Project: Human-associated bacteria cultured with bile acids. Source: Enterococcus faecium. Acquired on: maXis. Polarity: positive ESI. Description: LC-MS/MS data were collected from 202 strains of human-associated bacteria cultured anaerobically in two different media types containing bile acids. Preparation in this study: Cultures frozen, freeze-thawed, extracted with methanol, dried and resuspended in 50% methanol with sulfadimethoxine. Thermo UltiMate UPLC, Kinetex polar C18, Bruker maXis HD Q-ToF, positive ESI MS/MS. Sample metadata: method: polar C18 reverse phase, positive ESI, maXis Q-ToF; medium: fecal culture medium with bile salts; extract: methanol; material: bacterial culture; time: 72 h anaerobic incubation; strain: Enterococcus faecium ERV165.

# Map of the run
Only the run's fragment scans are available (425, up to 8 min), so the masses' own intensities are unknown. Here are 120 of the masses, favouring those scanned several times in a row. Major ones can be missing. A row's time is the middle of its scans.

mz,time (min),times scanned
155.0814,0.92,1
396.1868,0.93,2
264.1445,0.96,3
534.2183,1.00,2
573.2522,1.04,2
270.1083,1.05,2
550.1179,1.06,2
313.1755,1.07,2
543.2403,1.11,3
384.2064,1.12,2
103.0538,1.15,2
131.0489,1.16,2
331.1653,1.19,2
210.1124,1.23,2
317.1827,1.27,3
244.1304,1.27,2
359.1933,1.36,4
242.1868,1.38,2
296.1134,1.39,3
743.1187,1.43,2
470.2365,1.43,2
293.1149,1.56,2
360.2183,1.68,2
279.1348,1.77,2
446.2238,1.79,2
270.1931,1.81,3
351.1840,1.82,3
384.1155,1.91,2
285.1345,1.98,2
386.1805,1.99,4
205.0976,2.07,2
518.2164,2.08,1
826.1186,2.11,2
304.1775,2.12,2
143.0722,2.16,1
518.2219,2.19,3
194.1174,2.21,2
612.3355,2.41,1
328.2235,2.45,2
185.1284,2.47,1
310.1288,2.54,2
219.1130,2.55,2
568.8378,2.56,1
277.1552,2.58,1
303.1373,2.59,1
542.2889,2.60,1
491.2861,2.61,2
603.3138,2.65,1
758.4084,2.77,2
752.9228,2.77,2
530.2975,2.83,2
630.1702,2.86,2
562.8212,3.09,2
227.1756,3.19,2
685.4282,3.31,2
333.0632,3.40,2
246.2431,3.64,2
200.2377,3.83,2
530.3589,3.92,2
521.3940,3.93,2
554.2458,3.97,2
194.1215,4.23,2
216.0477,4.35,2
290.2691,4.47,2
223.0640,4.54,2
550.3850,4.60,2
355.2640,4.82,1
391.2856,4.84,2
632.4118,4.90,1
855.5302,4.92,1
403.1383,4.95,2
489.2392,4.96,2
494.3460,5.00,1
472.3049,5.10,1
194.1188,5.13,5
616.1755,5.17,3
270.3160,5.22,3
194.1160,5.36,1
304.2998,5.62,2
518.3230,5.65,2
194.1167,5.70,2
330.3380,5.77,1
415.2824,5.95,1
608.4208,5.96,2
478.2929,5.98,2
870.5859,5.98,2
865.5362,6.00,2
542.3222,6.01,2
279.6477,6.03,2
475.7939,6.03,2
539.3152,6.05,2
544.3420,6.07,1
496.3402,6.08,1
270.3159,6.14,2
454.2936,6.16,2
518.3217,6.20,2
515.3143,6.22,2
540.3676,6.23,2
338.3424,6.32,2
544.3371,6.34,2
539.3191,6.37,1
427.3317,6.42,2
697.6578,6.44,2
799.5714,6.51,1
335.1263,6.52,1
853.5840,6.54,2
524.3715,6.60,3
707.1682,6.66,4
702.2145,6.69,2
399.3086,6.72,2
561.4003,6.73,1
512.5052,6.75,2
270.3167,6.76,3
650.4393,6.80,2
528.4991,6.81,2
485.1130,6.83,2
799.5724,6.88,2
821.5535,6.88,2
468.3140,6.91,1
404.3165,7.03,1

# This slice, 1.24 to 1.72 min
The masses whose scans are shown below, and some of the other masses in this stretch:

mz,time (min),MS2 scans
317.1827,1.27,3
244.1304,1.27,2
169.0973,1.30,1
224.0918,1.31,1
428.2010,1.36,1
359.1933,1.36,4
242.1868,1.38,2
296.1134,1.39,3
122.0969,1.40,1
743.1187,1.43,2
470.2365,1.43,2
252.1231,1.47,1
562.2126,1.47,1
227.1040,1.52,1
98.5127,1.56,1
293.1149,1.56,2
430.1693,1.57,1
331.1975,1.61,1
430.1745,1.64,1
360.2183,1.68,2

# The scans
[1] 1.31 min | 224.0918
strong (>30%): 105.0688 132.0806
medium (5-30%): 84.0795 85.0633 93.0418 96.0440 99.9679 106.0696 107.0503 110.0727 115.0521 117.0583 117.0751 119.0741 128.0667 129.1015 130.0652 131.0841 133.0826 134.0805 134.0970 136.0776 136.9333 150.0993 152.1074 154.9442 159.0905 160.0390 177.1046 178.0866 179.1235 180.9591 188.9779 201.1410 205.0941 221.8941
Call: C11H14NO4+; most likely C11H13NO4 as [M+H]+. No structure assigned.
Peaks: 84.0795 C5H10N+; 96.0440 C5H6NO+; 105.0688 C8H9+; 117.0583 C8H7N+•; 119.0741 C8H9N+•; 130.0652 C9H8N+ (C2H6O4 lost); 132.0806 C9H10N+ (C2H4O4 lost); 134.0970 C9H12N+ (C2H2O4 lost); 152.1074 C9H14NO+ (C2O3 lost); 160.0390 C9H6NO2+; 178.0866 C10H12NO2+ (CH2O2 lost)

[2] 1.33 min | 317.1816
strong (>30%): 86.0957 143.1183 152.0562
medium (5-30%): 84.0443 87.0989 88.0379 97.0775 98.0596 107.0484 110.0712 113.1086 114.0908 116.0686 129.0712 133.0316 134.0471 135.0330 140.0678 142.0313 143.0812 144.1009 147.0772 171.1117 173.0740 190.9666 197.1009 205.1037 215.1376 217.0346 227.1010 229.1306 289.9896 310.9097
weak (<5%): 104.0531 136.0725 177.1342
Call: Best ion formula, uncertain: C13H25N4O5+. This scan alone may not settle the call.
Peaks: 84.0443 C4H6NO+; 86.0957 C5H12N+; 98.0596 C5H8NO+; 107.0484 C7H7O+; 110.0712 C5H8N3+; 114.0908 C6H12NO+; 136.0725 C3H10N3O3+; 143.0812 C6H11N2O2+; 143.1183 C7H15N2O+; 144.1009 C7H14NO2+; 147.0772 C5H11N2O3+; 152.0562 C4H10NO5+; 171.1117 C8H15N2O2+; 177.1342 C6H17N4O2+; 215.1376 C10H19N2O3+; 227.1010 C10H15N2O4+ (C3H10N2O lost)
Structure candidates for C13H24N4O5 [M+H]+, most likely first: Gly-Leu-Gln, CC(C)CC(NC(=O)CN)C(=O)NC(CCC(N)=O)C(=O)O 0.06; Gly-Ile-Gln, CCC(C)C(NC(=O)CN)C(=O)NC(CCC(N)=O)C(=O)O 0.03; CCC(C)C(NC(=O)CNC(=O)CN)C(=O)NC(C)C(=O)O 0.03; none of these 0.88

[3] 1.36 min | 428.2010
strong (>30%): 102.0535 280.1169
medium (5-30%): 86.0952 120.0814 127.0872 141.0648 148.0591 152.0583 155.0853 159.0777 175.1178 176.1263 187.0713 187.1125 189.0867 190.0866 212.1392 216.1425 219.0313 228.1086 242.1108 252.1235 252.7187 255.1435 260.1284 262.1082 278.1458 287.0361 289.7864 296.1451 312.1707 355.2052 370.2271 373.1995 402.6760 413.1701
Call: Small ions: 155.0853 C12H11+, 127.0872 C6H11N2O+, 120.0814 C8H10N+, 86.0952 C5H12N+.

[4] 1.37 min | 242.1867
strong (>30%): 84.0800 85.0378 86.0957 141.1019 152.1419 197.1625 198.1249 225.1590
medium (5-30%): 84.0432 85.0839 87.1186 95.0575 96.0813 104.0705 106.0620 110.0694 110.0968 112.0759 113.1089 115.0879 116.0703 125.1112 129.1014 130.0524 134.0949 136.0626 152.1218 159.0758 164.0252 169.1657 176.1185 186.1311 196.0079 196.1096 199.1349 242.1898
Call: Best ion formula, uncertain: C12H24N3O2+.
Peaks: 84.0432 C4H6NO+; 84.0800 C5H10N+; 86.0957 C5H12N+; 96.0813 C6H10N+; 104.0705 C4H10NO2+; 110.0968 C7H12N+; 112.0759 C6H10NO+; 116.0703 C5H10NO2+; 129.1014 C6H13N2O+; 141.1019 C7H13N2O+; 176.1185 C10H14N3+; 198.1249 C9H16N3O2+ (C3H8 lost); 225.1590 C12H21N2O2+ (NH3 lost)
Structure candidates for C12H23N3O2 [M+H]+, most likely first: 3-(4-aminobutyl)-6-(2-methylpropyl)piperazine-2,5-dione, CC(C)CC1NC(=O)C(CCCCN)NC1=O 0.20; none of these 0.80

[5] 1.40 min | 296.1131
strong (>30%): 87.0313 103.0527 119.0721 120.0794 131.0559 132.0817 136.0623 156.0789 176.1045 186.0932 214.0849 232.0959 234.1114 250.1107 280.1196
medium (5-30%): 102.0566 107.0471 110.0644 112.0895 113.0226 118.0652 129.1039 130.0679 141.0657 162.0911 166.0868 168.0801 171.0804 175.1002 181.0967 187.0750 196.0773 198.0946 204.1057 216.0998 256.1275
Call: The ion is C14H18NO6+.

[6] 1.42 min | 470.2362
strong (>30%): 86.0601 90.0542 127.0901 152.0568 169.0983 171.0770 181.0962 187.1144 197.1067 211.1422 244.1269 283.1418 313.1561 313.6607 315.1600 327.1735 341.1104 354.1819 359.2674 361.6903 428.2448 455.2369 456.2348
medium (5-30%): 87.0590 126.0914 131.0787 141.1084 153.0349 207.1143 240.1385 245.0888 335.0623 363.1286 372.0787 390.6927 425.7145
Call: Small ions: 90.0542 C3H8NO2+, 86.0601 C4H8NO+.

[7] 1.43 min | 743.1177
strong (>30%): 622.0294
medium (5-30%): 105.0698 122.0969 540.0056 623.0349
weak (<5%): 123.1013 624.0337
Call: Small ions: 122.0969 C8H12N+, 105.0698 C8H9+.

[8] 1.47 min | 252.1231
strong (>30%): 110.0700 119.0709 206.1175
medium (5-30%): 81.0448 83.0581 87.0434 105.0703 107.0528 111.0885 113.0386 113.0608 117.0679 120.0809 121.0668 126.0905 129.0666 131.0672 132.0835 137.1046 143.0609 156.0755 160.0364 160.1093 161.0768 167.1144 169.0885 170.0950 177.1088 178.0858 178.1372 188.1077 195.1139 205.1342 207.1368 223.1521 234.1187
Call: C13H18NO4+; most likely C13H17NO4 as [M+H]+. No structure assigned.

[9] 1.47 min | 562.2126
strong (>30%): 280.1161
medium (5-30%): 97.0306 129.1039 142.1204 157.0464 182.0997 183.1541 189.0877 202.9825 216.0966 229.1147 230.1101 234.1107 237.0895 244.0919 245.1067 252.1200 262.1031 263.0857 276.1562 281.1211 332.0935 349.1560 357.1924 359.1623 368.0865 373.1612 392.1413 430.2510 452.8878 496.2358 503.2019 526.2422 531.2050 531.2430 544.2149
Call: Best ion formula, uncertain: C24H36NO14+. This scan alone may not settle the call.
Peaks: 234.1107 C13H16NO3+; 237.0895 C16H13O2+; 263.0857 C21H11+; 280.1161 C14H18NO5+; 357.1924 C18H29O7+; 392.1413 C12H26NO13+; 503.2019 C22H33NO12+•

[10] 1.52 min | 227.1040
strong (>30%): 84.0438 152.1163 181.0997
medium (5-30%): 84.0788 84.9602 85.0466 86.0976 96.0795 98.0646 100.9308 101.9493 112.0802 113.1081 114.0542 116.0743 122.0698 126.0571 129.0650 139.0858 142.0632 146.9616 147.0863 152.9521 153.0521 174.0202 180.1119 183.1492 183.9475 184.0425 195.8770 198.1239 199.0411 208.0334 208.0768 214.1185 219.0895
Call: Best ion formula, uncertain: C10H15N2O4+.

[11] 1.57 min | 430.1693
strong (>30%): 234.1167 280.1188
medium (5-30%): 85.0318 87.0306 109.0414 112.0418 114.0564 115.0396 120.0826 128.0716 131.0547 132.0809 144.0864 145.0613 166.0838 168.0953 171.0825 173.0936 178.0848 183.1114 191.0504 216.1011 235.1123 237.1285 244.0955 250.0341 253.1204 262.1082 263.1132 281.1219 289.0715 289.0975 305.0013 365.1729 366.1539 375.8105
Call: C19H28NO10+; most likely C19H27NO10 as [M+H]+. No structure assigned. This scan alone may not settle the call.
Peaks: 115.0396 C5H7O3+; 128.0716 C6H10NO2+; 132.0809 C9H10N+; 178.0848 C10H12NO2+; 216.1011 C13H14NO2+; 235.1123 C17H15O+; 237.1285 C17H17O+; 244.0955 C11H16O6+•; 253.1204 C17H17O2+; 262.1082 C14H16NO4+; 280.1188 C14H18NO5+; 366.1539 C18H24NO7+ (CH2O2 + H2O lost)

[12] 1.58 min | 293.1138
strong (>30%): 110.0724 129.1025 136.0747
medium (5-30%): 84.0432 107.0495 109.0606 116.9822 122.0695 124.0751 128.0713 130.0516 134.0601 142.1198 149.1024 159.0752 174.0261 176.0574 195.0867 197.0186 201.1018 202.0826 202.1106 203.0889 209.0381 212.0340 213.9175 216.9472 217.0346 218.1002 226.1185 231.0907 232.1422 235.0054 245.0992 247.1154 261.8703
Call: Best ion formula, uncertain: C14H17N2O5+. Class: Carboxylic acids and derivatives.
Peaks: 84.0432 C4H6NO+; 107.0495 C7H7O+; 109.0606 C2H9N2O3+; 116.9822 C3HO5+; 124.0751 C7H10NO+; 128.0713 C6H10NO2+; 129.1025 C6H13N2O+; 130.0516 C8H6N2+•; 134.0601 C8H8NO+; 136.0747 C8H10NO+; 159.0752 C6H11N2O3+; 174.0261 C5H6N2O5+•; 176.0574 C9H8N2O2+•; 197.0186 C7H5N2O5+ (C7H12 lost); 201.1018 C12H13N2O+ (C2H4O4 lost); 202.1106 C12H14N2O+•

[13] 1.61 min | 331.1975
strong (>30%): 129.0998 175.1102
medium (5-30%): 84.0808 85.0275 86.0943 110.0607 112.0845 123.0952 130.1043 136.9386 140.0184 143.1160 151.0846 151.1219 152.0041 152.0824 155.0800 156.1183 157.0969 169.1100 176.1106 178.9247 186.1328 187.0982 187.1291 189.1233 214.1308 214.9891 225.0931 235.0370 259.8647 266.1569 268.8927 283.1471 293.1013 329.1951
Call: Best ion formula, uncertain: C14H27N4O5+. This scan alone may not settle the call.

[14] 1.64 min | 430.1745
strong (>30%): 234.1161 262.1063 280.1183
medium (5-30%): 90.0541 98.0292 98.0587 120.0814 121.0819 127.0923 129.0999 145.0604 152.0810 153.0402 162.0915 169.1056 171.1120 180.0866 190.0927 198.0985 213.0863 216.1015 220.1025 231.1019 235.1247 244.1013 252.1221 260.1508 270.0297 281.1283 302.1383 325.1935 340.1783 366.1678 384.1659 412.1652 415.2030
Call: C19H28NO10+; most likely C19H27NO10 as [M+H]+. No structure assigned. This scan alone may not settle the call.
Peaks: 90.0541 C3H8NO2+; 98.0587 C5H8NO+; 120.0814 C8H10N+; 153.0402 C4H9O6+; 162.0915 C10H12NO+; 180.0866 C6H14NO5+; 198.0985 C6H16NO6+; 216.1015 C13H14NO2+; 231.1019 C14H15O3+; 244.1013 C7H18NO8+; 252.1221 C13H18NO4+; 260.1508 C12H22NO5+; 262.1063 C14H16NO4+; 280.1183 C14H18NO5+; 302.1383 C17H20NO4+; 384.1659 C18H26NO8+ (CH2O2 lost)

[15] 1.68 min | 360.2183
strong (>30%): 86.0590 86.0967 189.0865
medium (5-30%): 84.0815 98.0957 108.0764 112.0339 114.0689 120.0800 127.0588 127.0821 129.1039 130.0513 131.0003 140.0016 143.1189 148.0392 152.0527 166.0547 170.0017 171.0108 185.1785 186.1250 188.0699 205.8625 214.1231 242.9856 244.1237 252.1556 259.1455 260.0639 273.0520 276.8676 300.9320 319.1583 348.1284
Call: Best ion formula, uncertain: C21H30NO4+. This scan alone may not settle the call. Much of the strong signal is not assigned to this ion.

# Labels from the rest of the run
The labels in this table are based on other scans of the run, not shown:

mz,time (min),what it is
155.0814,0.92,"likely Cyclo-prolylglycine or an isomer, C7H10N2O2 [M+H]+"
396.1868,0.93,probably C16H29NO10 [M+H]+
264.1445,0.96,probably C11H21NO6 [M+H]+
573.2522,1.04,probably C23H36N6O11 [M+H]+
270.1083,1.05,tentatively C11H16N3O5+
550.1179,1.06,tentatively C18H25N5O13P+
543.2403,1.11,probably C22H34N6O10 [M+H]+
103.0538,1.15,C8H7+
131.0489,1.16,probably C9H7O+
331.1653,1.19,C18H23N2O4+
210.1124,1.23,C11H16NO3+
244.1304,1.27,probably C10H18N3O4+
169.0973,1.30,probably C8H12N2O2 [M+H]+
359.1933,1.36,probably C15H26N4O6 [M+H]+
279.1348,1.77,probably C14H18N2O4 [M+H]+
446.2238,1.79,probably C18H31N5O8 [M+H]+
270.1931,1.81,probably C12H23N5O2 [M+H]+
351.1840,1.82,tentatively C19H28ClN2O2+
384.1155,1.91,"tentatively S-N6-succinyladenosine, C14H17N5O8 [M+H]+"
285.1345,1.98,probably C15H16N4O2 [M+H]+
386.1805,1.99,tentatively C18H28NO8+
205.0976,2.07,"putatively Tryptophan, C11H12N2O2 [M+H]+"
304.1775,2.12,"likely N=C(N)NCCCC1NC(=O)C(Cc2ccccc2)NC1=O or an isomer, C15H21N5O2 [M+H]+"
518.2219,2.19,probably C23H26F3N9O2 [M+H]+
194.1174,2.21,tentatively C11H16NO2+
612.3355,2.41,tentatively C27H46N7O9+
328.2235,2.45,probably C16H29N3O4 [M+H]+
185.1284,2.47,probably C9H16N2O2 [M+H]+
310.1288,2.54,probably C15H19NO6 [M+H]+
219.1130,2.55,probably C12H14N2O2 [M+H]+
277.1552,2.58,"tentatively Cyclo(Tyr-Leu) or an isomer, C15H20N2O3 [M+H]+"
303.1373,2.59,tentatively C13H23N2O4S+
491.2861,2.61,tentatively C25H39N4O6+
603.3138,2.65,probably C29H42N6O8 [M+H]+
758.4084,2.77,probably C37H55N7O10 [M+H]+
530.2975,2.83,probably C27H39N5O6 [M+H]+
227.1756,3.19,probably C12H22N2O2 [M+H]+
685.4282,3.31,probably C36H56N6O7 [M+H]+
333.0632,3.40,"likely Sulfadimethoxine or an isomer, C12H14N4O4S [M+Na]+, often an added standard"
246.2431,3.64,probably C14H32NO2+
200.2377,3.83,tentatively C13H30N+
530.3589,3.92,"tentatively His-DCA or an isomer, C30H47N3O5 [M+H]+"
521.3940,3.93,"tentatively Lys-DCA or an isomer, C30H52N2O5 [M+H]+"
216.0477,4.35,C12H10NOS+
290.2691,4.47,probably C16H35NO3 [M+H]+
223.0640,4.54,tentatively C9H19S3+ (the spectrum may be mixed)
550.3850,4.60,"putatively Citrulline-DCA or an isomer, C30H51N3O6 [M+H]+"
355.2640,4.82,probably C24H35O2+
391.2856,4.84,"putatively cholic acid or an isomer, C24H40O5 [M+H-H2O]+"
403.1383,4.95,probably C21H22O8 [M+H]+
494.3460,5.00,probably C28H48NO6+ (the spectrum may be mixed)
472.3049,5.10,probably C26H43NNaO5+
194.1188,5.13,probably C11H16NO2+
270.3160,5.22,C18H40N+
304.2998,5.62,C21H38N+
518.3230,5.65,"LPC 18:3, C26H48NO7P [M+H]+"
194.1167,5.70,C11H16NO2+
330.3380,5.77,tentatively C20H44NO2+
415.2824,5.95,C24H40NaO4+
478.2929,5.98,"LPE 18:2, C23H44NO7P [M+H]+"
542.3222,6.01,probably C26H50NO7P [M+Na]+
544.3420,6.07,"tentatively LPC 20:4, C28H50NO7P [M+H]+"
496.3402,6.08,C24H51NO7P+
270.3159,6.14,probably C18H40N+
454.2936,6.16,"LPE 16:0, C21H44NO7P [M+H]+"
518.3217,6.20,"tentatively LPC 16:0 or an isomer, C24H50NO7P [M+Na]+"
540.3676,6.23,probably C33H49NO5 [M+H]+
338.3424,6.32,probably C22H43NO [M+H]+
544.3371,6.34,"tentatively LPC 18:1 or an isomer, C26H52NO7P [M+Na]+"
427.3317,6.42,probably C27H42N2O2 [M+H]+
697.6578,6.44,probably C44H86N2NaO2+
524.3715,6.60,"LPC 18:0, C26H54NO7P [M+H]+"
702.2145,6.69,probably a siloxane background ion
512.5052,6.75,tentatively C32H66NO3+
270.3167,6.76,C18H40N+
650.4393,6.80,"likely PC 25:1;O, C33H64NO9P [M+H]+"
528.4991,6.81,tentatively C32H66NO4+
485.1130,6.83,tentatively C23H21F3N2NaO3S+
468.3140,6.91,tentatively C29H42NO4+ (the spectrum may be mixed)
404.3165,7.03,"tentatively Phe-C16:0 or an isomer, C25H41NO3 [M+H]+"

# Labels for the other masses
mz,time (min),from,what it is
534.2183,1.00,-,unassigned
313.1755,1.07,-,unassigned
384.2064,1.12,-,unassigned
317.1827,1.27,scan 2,tentatively C13H25N4O5+
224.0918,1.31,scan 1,probably C11H13NO4 [M+H]+
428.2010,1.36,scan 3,unassigned
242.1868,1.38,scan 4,tentatively C12H24N3O2+
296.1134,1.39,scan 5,probably C14H18NO6+
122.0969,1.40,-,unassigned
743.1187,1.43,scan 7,unassigned
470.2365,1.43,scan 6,unassigned
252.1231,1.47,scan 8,probably C13H17NO4 [M+H]+
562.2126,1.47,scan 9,tentatively C24H36NO14+
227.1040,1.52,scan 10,tentatively C10H15N2O4+
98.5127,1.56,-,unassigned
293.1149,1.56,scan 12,tentatively C14H17N2O5+
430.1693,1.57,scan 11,probably C19H27NO10 [M+H]+
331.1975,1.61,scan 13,tentatively C14H27N4O5+
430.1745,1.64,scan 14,probably C19H27NO10 [M+H]+
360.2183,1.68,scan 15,tentatively C21H30NO4+ (the spectrum may be mixed)
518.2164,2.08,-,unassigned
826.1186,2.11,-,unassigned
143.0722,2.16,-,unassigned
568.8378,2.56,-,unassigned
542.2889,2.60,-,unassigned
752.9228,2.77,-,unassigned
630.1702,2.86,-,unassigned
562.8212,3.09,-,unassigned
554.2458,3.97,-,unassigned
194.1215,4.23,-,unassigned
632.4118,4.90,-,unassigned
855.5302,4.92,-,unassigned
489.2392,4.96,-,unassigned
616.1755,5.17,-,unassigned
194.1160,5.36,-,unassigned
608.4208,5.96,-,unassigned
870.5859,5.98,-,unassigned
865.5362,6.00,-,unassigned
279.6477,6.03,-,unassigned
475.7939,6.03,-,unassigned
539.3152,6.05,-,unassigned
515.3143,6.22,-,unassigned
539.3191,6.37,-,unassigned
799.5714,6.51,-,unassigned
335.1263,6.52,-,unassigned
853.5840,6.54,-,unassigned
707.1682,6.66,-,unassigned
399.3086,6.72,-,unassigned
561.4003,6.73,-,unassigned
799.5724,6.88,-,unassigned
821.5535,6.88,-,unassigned